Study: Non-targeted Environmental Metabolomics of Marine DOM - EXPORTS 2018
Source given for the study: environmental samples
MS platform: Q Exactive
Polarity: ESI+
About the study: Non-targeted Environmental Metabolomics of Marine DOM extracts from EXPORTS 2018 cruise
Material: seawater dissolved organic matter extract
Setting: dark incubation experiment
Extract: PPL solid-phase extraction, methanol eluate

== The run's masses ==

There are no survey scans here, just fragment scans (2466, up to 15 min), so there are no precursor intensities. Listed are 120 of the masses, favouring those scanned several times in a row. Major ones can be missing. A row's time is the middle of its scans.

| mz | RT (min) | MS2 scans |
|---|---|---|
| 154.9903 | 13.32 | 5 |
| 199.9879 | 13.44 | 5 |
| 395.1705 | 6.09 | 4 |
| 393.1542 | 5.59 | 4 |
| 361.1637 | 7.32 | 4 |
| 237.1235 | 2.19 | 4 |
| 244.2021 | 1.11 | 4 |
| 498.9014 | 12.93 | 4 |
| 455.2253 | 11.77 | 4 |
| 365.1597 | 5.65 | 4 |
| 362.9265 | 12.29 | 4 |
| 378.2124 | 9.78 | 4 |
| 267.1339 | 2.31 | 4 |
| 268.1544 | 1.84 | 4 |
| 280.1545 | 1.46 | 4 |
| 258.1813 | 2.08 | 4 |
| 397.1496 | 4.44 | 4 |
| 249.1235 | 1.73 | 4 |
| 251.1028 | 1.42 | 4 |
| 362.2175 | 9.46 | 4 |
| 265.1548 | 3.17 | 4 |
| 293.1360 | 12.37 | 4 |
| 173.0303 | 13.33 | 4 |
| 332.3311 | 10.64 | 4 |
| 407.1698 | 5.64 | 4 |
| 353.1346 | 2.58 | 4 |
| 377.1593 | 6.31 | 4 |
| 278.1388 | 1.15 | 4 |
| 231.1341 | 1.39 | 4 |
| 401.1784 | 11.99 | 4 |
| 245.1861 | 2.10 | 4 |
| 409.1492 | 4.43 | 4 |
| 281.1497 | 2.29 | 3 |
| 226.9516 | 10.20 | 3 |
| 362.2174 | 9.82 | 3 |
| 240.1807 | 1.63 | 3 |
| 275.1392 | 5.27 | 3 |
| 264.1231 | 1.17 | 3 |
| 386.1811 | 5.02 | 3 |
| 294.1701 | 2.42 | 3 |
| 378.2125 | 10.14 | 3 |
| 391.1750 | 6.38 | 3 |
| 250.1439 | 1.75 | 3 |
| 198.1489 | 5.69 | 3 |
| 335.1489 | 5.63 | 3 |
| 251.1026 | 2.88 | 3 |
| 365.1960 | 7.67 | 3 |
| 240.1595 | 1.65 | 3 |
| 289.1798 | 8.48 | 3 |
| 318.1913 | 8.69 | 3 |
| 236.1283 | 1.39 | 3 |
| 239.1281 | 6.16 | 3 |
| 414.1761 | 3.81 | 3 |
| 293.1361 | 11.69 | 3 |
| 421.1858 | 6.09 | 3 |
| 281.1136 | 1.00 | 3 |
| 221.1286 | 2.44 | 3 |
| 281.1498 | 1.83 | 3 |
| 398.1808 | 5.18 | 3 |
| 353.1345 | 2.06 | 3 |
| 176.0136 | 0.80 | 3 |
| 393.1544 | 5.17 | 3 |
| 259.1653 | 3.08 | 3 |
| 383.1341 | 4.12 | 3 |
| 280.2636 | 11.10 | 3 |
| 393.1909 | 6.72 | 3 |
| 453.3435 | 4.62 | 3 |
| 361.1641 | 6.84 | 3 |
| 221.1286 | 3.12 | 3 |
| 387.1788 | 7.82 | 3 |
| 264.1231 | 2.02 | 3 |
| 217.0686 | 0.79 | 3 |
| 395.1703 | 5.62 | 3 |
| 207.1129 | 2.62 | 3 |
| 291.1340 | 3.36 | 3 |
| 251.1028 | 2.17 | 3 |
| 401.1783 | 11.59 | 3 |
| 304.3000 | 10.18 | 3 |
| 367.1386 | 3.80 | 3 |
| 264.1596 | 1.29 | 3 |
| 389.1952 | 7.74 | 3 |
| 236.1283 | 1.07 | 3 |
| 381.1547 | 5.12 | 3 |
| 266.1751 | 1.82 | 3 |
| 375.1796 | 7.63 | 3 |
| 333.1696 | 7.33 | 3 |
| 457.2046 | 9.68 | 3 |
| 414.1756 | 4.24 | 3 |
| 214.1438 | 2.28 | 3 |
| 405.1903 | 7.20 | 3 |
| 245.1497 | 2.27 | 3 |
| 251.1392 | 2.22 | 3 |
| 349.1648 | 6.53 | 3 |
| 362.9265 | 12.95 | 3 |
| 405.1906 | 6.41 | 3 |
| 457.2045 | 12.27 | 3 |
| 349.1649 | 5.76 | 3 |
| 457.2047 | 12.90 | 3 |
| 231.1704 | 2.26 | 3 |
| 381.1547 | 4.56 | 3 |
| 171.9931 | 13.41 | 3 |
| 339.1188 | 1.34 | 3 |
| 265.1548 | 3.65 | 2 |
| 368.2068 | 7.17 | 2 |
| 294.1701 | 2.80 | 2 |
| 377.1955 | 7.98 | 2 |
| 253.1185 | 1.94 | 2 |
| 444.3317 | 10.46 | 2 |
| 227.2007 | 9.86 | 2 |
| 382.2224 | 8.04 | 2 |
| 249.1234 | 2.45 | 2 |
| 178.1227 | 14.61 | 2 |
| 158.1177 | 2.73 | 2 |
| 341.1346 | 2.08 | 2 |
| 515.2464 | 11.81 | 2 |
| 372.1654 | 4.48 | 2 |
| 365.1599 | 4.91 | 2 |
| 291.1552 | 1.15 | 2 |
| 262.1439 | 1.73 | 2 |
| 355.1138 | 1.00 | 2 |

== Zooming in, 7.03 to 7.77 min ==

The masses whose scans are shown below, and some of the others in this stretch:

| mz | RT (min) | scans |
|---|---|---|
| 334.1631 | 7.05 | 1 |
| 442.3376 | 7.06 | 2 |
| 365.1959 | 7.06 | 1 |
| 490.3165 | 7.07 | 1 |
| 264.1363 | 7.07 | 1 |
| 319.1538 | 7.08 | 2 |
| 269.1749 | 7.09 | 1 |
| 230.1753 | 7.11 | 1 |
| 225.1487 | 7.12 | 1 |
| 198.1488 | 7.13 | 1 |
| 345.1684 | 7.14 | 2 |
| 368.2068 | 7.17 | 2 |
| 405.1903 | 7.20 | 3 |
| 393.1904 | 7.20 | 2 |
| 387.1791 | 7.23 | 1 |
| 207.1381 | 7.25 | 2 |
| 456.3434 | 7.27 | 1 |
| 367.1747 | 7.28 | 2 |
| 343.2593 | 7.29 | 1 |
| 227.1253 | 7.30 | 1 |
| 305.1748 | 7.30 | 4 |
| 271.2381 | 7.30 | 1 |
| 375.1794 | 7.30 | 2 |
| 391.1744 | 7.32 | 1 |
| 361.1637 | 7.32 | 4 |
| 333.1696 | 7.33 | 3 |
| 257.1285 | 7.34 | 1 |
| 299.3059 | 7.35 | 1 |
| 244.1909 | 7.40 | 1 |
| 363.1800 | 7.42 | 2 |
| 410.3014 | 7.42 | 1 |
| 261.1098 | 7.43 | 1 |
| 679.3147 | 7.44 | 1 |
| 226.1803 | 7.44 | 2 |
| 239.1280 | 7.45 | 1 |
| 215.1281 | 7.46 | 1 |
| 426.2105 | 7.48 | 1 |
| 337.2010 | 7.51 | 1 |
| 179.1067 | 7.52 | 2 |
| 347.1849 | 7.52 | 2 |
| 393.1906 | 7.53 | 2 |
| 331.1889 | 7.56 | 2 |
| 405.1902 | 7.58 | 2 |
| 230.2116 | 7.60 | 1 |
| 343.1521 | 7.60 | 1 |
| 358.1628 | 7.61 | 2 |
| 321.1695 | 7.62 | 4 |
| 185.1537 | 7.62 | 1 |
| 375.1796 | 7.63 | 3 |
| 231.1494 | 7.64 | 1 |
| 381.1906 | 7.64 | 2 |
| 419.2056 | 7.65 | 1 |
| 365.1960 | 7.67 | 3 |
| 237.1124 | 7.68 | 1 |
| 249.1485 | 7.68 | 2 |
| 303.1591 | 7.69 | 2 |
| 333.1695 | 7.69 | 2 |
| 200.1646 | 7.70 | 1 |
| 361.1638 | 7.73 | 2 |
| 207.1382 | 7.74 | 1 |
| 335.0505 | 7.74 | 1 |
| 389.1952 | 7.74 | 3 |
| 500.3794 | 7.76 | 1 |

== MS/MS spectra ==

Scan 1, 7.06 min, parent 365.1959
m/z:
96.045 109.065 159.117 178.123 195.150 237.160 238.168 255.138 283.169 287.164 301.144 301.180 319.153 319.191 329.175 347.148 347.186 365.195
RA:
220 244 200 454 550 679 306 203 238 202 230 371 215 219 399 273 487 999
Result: Ion formula C20H29O6+; adduct and structure open.
Peaks: 109.065 C7H9O+; 159.117 C12H15+; 255.138 C17H19O2+; 283.169 C19H23O2+; 287.164 C18H23O3+ (C2H6O3 lost); 301.144 C18H21O4+; 301.180 C19H25O3+ (CH2O2 + H2O lost); 319.153 C18H23O5+ (C2H6O lost); 319.191 C19H27O4+ (CH2O2 lost); 329.175 C20H25O4+ (2 H2O lost); 347.186 C20H27O5+ (H2O lost); 365.195 C20H29O6+ precursor

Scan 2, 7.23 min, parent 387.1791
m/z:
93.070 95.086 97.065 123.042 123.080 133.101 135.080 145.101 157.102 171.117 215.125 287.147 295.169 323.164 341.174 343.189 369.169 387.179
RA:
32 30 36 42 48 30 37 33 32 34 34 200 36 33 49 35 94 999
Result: Tentative composition C22H27O6+. Another ion of the same compound would help confirm this.
Peaks: 93.070 C7H9+; 95.086 C7H11+; 97.065 C6H9O+; 133.101 C10H13+; 135.080 C9H11O+; 145.101 C11H13+; 157.102 C12H13+; 171.117 C13H15+; 295.169 C20H23O2+ (C2H4O4 lost); 323.164 C21H23O3+ (CH2O2 + H2O lost); 341.174 C21H25O4+ (CH2O2 lost); 369.169 C22H25O5+ (H2O lost); 387.179 C22H27O6+ precursor

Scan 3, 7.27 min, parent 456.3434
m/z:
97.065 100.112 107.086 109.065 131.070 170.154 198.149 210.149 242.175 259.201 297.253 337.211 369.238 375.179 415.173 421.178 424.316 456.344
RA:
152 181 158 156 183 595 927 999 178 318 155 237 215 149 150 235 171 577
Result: Precursor loses CH4O to 424.316. Candidate ion formulas, none certain: C24H46N3O5+ 0.90. Top candidate: [M+H]+ of C24H45N3O5. Under C24H46N3O5+: assigned ions: 424.316 C23H42N3O4+, 369.238 C19H33N2O5+, 297.253 C17H33N2O2+, 259.201 C13H27N2O3+, 242.175 C13H24NO3+, 210.149 C12H20NO2+, 198.149 C11H20NO2+, 170.154 C10H20NO+, 131.070 C6H11O3+, 109.065 C7H9O+, 107.086 C8H11+, 100.112 C6H14N+, 97.065 C6H9O+.

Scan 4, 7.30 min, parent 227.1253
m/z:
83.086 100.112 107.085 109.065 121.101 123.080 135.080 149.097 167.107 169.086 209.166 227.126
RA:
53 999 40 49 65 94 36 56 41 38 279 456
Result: Tentative composition C10H20NaO4+. This spectrum alone may not be enough to confirm it. Much of the strong signal is not assigned to this ion.

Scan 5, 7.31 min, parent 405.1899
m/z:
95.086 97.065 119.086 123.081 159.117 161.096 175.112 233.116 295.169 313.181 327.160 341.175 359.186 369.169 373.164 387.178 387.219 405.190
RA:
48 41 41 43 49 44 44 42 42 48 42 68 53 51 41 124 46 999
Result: Ion C22H29O7+, likely [M+H]+ of C22H28O7; structure open.
Peaks: 95.086 C7H11+; 97.065 C6H9O+; 119.086 C9H11+; 159.117 C12H15+; 161.096 C11H13O+; 175.112 C12H15O+; 295.169 C20H23O2+; 313.181 C20H25O3+ (C2H4O4 lost); 341.175 C21H25O4+ (CH2O2 + H2O lost); 359.186 C21H27O5+ (CH2O2 lost); 369.169 C22H25O5+ (2 H2O lost); 373.164 C21H25O6+ (CH4O lost); 405.190 C22H29O7+ precursor

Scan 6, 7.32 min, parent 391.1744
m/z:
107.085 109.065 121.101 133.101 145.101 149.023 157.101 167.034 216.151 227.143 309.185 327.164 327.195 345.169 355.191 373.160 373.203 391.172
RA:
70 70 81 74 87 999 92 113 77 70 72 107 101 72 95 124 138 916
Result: Candidate ion formulas, none certain: C21H27O7+ 0.65. Top candidate: [M+H]+ of C21H26O7. Under C21H27O7+: assigned product ions: 345.169 C20H25O5+, 227.143 C16H19O+, 167.034 C8H7O4+, 157.101 C12H13+, 149.023 C8H5O3+, 145.101 C11H13+, 133.101 C10H13+, 121.101 C9H13+, 109.065 C7H9O+, 107.085 C8H11+.

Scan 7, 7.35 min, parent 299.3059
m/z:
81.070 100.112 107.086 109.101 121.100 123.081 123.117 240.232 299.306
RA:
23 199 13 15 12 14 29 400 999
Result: Ion C18H39N2O+, likely [M+H]+ of C18H38N2O; structure open.
Peaks: 81.070 C6H9+; 100.112 C6H14N+; 123.117 C9H15+; 240.232 C15H30NO+ (C3H9N lost); 299.306 C18H39N2O+ precursor

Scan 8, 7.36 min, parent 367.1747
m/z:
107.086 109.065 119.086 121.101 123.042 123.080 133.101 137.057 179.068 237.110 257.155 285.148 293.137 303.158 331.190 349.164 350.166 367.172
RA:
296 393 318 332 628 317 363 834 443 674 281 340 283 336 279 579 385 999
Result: Precursor loses H2O to 349.164, CH2O2 + H2O to 303.158. Small ions: 133.101 C10H13+, 121.101 C9H13+, 119.086 C9H11+, 109.065 C7H9O+, 107.086 C8H11+.

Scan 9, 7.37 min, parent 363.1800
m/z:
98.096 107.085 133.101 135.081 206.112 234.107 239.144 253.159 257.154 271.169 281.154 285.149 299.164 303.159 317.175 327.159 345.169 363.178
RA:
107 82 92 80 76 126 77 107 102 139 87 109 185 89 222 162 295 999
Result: Precursor loses H2O to 345.169, 2 H2O to 327.159, CH2O2 to 317.175, CH2O2 + H2O to 299.164. Small ions: 135.081 C9H11O+, 133.101 C10H13+, 107.085 C8H11+, 98.096 C6H12N+.

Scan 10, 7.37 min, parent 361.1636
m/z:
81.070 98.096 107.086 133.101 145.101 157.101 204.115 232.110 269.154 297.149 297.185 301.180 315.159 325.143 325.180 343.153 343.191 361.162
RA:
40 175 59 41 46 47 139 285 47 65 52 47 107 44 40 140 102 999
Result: Precursor loses H2O to 343.153, 2 H2O to 325.143, CH2O2 to 315.159. Small ions: 157.101 C12H13+, 145.101 C11H13+, 133.101 C10H13+, 107.086 C8H11+, 98.096 C6H12N+, 81.070 C6H9+. Candidate ion formulas, none certain: C15H26ClN4O4+ 0.13.

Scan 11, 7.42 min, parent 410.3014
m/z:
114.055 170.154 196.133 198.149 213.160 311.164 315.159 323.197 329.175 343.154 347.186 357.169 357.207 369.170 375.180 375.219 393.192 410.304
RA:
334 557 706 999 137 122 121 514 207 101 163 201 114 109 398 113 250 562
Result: Ion C22H40N3O4+, likely [M+H]+ of C22H39N3O4; structure open.
Peaks: 114.055 C5H8NO2+; 170.154 C10H20NO+; 196.133 C11H18NO2+; 198.149 C11H20NO2+; 213.160 C11H21N2O2+; 323.197 C17H27N2O4+ (C5H13N lost); 410.304 C22H40N3O4+ precursor

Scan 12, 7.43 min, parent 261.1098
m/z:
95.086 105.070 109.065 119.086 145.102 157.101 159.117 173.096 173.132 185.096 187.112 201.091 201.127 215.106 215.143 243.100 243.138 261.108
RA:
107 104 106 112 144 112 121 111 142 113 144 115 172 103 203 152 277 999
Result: Precursor loses H2O to 243.100. Small ions: 159.117 C12H15+, 145.102 C11H13+, 119.086 C9H11+, 109.065 C7H9O+, 105.070 C8H9+, 95.086 C7H11+.

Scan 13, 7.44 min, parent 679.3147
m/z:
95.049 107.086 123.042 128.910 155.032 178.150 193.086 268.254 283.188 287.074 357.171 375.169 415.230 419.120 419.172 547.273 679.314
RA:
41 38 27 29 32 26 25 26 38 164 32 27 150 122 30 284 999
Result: Ion C29H52NaO16+, likely [M+Na]+ of C29H52O16; structure open.
Peaks: 95.049 C6H7O+; 107.086 C8H11+; 123.042 C5H8NaO2+; 155.032 C5H8NaO4+; 193.086 C11H13O3+; 283.188 C14H28NaO4+; 287.074 C10H16NaO8+; 415.230 C19H36NaO8+; 547.273 C24H44NaO12+; 679.314 C29H52NaO16+ precursor

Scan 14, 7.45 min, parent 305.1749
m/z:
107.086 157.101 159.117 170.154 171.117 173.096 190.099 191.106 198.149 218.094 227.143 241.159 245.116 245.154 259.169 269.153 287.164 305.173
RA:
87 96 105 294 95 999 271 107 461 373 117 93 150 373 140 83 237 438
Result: Ion formula C18H25O4+; adduct and structure open.
Peaks: 107.086 C8H11+; 157.101 C12H13+; 159.117 C12H15+; 171.117 C13H15+; 173.096 C12H13O+; 190.099 C12H14O2+•; 191.106 C12H15O2+; 218.094 C13H14O3+•; 227.143 C16H19O+ (C2H6O3 lost); 241.159 C17H21O+ (CH2O2 + H2O lost); 245.154 C16H21O2+ (C2H4O2 lost); 259.169 C17H23O2+ (CH2O2 lost); 269.153 C18H21O2+ (2 H2O lost); 287.164 C18H23O3+ (H2O lost); 305.173 C18H25O4+ precursor

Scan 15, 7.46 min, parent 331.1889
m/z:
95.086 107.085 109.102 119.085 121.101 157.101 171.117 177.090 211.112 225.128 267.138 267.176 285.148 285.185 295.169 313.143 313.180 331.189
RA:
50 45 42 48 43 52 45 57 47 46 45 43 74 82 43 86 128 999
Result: Small ions: 171.117 C13H15+, 157.101 C12H13+, 121.101 C9H13+, 119.085 C9H11+, 109.102 C8H13+, 107.085 C8H11+, 95.086 C7H11+.

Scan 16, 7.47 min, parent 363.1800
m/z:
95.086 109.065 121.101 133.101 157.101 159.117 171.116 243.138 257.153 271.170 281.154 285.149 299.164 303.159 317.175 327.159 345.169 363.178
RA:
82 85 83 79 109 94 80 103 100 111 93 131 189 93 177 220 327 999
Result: Ion formula C20H27O6+; adduct and structure open.
Peaks: 95.086 C7H11+; 109.065 C7H9O+; 121.101 C9H13+; 133.101 C10H13+; 157.101 C12H13+; 159.117 C12H15+; 171.116 C13H15+; 243.138 C16H19O2+; 257.153 C17H21O2+; 271.170 C18H23O2+ (C2H4O4 lost); 281.154 C19H21O2+; 285.149 C18H21O3+ (C2H6O3 lost); 299.164 C19H23O3+ (CH2O2 + H2O lost); 303.159 C18H23O4+ (C2H4O2 lost); 317.175 C19H25O4+ (CH2O2 lost); 327.159 C20H23O4+ (2 H2O lost); 345.169 C20H25O5+ (H2O lost); 363.178 C20H27O6+ precursor

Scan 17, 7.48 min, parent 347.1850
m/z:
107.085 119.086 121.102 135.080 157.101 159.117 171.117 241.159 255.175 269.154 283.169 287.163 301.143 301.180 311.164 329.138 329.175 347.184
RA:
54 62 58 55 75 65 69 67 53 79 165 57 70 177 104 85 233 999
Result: Ion formula C20H27O5+; adduct and structure open.
Peaks: 107.085 C8H11+; 119.086 C9H11+; 121.102 C9H13+; 135.080 C9H11O+; 157.101 C12H13+; 159.117 C12H15+; 171.117 C13H15+; 241.159 C17H21O+; 255.175 C18H23O+ (C2H4O4 lost); 269.154 C18H21O2+ (C2H6O3 lost); 283.169 C19H23O2+ (CH2O2 + H2O lost); 287.163 C18H23O3+ (C2H4O2 lost); 301.143 C18H21O4+ (C2H6O lost); 301.180 C19H25O3+ (CH2O2 lost); 311.164 C20H23O3+ (2 H2O lost); 329.175 C20H25O4+ (H2O lost); 347.184 C20H27O5+ precursor

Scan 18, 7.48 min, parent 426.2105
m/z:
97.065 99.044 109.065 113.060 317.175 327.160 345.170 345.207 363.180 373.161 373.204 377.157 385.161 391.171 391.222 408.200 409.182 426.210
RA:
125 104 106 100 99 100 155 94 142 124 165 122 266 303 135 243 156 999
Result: Precursor loses H2O to 408.200. Small ions: 113.060 C6H9O2+, 109.065 C7H9O+, 99.044 C5H7O2+, 97.065 C6H9O+.

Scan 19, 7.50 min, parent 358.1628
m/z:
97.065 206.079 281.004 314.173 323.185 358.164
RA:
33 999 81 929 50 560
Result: Ion C18H25NNaO5+, likely [M+Na]+ of C18H25NO5; structure open.
Peaks: 206.079 C9H13NNaO3+; 314.173 C17H25NNaO3+ (CO2 lost); 358.164 C18H25NNaO5+ precursor

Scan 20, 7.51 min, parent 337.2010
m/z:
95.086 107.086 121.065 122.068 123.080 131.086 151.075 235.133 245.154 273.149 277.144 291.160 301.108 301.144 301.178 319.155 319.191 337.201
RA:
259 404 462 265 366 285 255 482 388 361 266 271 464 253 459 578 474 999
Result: Tentative composition C19H29O5+.
Peaks: 95.086 C7H11+; 107.086 C8H11+; 121.065 C8H9O+; 131.086 C10H11+; 151.075 C9H11O2+; 235.133 C14H19O3+; 245.154 C16H21O2+ (C3H8O3 lost); 273.149 C17H21O3+; 277.144 C16H21O4+ (C3H8O lost); 291.160 C17H23O4+ (C2H6O lost); 319.191 C19H27O4+ (H2O lost); 337.201 C19H29O5+ precursor

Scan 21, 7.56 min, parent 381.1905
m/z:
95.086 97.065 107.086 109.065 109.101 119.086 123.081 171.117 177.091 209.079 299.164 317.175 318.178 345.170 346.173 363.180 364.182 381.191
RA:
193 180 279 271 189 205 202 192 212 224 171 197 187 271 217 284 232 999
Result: Tentative composition C20H29O7+. This scan alone may not settle the call.
Peaks: 95.086 C7H11+; 97.065 C6H9O+; 107.086 C8H11+; 109.065 C7H9O+; 109.101 C8H13+; 119.086 C9H11+; 171.117 C13H15+; 177.091 C11H13O2+; 299.164 C19H23O3+; 317.175 C19H25O4+ (CH2O2 + H2O lost); 345.170 C20H25O5+ (2 H2O lost); 363.180 C20H27O6+ (H2O lost); 381.191 C20H29O7+ precursor

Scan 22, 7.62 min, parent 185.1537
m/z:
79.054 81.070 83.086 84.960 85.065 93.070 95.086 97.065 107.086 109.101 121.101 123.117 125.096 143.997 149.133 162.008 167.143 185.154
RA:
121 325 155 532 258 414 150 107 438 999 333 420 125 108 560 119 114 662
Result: Ion C11H21O2+, likely [M+H]+ of C11H20O2; structure open.
Peaks: 79.054 C6H7+; 81.070 C6H9+; 83.086 C6H11+; 85.065 C5H9O+; 93.070 C7H9+; 95.086 C7H11+ (C4H10O2 lost); 97.065 C6H9O+ (C5H12O lost); 107.086 C8H11+; 109.101 C8H13+ (C3H8O2 lost); 121.101 C9H13+; 123.117 C9H15+ (C2H6O2 lost); 125.096 C8H13O+ (C3H8O lost); 149.133 C11H17+ (2 H2O lost); 167.143 C11H19O+ (H2O lost); 185.154 C11H21O2+ precursor

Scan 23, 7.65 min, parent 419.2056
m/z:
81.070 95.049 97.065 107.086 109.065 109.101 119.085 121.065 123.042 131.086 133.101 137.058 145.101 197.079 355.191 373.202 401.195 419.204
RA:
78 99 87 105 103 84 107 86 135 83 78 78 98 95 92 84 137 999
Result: Tentative composition C23H31O7+. This scan alone may not settle the call.
Peaks: 81.070 C6H9+; 95.049 C6H7O+; 97.065 C6H9O+; 107.086 C8H11+; 109.065 C7H9O+; 109.101 C8H13+; 119.085 C9H11+; 121.065 C8H9O+; 131.086 C10H11+; 133.101 C10H13+; 145.101 C11H13+; 355.191 C22H27O4+ (CH2O2 + H2O lost); 373.202 C22H29O5+ (CH2O2 lost); 401.195 C23H29O6+ (H2O lost); 419.204 C23H31O7+ precursor

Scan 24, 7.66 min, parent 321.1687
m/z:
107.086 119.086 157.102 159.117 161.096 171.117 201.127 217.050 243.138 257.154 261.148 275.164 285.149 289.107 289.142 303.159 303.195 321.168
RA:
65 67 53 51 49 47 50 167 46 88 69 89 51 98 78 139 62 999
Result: Precursor loses H2O to 303.159, CH4O to 289.142, CH2O2 to 275.164, CH2O2 + H2O to 257.154. Small ions: 171.117 C13H15+, 159.117 C12H15+, 157.102 C12H13+, 119.086 C9H11+, 107.086 C8H11+.

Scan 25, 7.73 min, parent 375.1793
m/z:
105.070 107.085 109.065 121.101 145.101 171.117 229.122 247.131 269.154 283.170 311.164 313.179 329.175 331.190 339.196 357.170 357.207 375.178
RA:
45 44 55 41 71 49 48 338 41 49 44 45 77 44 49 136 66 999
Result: Ion formula C21H27O6+; adduct and structure open. This scan alone may not settle the call.
Peaks: 105.070 C8H9+; 107.085 C8H11+; 109.065 C7H9O+; 121.101 C9H13+; 145.101 C11H13+; 171.117 C13H15+; 229.122 C15H17O2+; 269.154 C18H21O2+; 283.170 C19H23O2+ (C2H4O4 lost); 311.164 C20H23O3+ (CH2O2 + H2O lost); 313.179 C20H25O3+ (CH2O3 lost); 329.175 C20H25O4+ (CH2O2 lost); 331.190 C20H27O4+ (CO2 lost); 357.170 C21H25O5+ (H2O lost); 375.178 C21H27O6+ precursor

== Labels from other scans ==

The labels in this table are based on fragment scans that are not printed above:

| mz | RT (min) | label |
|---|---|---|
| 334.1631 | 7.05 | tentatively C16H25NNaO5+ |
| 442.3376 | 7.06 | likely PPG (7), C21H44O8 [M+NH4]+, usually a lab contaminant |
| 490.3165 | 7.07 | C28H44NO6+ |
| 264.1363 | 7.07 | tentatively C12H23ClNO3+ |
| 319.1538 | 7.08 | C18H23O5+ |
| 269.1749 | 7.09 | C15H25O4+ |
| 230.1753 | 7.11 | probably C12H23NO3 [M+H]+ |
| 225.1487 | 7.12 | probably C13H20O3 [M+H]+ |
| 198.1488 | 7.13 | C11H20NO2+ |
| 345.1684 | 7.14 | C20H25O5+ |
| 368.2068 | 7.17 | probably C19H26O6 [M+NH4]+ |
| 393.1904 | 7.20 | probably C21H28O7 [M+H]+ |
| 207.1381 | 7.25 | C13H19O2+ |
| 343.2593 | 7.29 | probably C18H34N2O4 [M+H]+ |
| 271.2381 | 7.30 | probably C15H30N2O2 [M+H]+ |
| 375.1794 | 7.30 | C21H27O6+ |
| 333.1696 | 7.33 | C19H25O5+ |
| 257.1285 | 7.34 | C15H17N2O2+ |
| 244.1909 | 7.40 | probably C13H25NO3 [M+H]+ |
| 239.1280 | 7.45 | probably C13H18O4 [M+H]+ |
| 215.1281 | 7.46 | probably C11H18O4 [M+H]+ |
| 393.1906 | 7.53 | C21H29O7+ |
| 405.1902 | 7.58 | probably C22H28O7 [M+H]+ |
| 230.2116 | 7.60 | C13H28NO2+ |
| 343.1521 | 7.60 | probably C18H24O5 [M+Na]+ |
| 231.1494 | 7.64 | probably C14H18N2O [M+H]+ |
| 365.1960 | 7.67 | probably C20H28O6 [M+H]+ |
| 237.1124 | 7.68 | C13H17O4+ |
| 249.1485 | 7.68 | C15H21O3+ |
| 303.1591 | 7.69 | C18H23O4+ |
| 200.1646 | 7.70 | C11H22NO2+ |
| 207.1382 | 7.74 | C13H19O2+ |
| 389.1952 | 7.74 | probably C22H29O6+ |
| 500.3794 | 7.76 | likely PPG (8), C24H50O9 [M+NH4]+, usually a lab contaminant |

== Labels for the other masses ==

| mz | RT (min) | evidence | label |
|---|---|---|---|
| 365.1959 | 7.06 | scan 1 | C20H29O6+ |
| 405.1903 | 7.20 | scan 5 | probably C22H28O7 [M+H]+ |
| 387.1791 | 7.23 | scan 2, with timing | probably [M+H-H2O]+ of the molecule that gives 405.1903 (C22H28O7) |
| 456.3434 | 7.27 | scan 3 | unknown |
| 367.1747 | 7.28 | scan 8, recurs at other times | unknown (perhaps background, or a peak's tail) |
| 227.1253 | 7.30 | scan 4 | tentatively C10H20NaO4+ (the spectrum may be mixed) |
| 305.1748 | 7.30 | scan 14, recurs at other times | C18H25O4+ (perhaps background, or a peak's tail) |
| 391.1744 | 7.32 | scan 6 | unknown |
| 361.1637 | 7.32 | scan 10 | unknown |
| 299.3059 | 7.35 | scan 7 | probably C18H38N2O [M+H]+ |
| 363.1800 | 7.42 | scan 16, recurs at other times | C20H27O6+ (perhaps background, or a peak's tail) |
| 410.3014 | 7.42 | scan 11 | probably C22H39N3O4 [M+H]+ |
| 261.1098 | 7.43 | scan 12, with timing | probably [M+Na]+ of the molecule that gives 239.1280 (C13H18O4) |
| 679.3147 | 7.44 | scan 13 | probably C29H52O16 [M+Na]+ |
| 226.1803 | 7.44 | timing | probably [M+H-H2O]+ of the molecule that gives 244.1909 (C13H25NO3) |
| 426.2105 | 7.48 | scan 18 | unknown |
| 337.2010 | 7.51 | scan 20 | tentatively C19H29O5+ |
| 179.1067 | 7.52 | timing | probably [M+H-2H2O]+ of the molecule that gives 215.1281 (C11H18O4) |
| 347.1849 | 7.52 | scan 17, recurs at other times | C20H27O5+ (perhaps background, or a peak's tail) |
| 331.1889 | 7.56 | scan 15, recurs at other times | unknown (perhaps background, or a peak's tail) |
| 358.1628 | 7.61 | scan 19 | probably C18H25NO5 [M+Na]+ |
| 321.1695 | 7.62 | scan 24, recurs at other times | unknown (perhaps background, or a peak's tail) |
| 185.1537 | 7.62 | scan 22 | probably C11H20O2 [M+H]+ |
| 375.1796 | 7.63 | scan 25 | probably C21H27O6+ |
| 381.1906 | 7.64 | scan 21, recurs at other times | tentatively C20H29O7+ (perhaps background, or a peak's tail) |
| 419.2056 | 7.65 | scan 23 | tentatively C23H31O7+ |
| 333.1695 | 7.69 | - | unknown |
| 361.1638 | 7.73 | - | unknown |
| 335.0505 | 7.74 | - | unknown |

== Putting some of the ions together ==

- At 7.20 min, 2 masses probably come from one molecule, C22H28O7: 405.1903 [M+H]+ and 387.1791 [M+H-H2O]+.
- At 7.40 min, 2 masses probably come from one molecule, C13H25NO3: 244.1909 [M+H]+ and 226.1803 [M+H-H2O]+.
- At 7.45 min, 2 masses probably come from one molecule, C13H18O4: 239.1280 [M+H]+ and 261.1098 [M+Na]+.
- At 7.46 min, 2 masses probably come from one molecule, C11H18O4: 215.1281 [M+H]+ and 179.1067 [M+H-2H2O]+.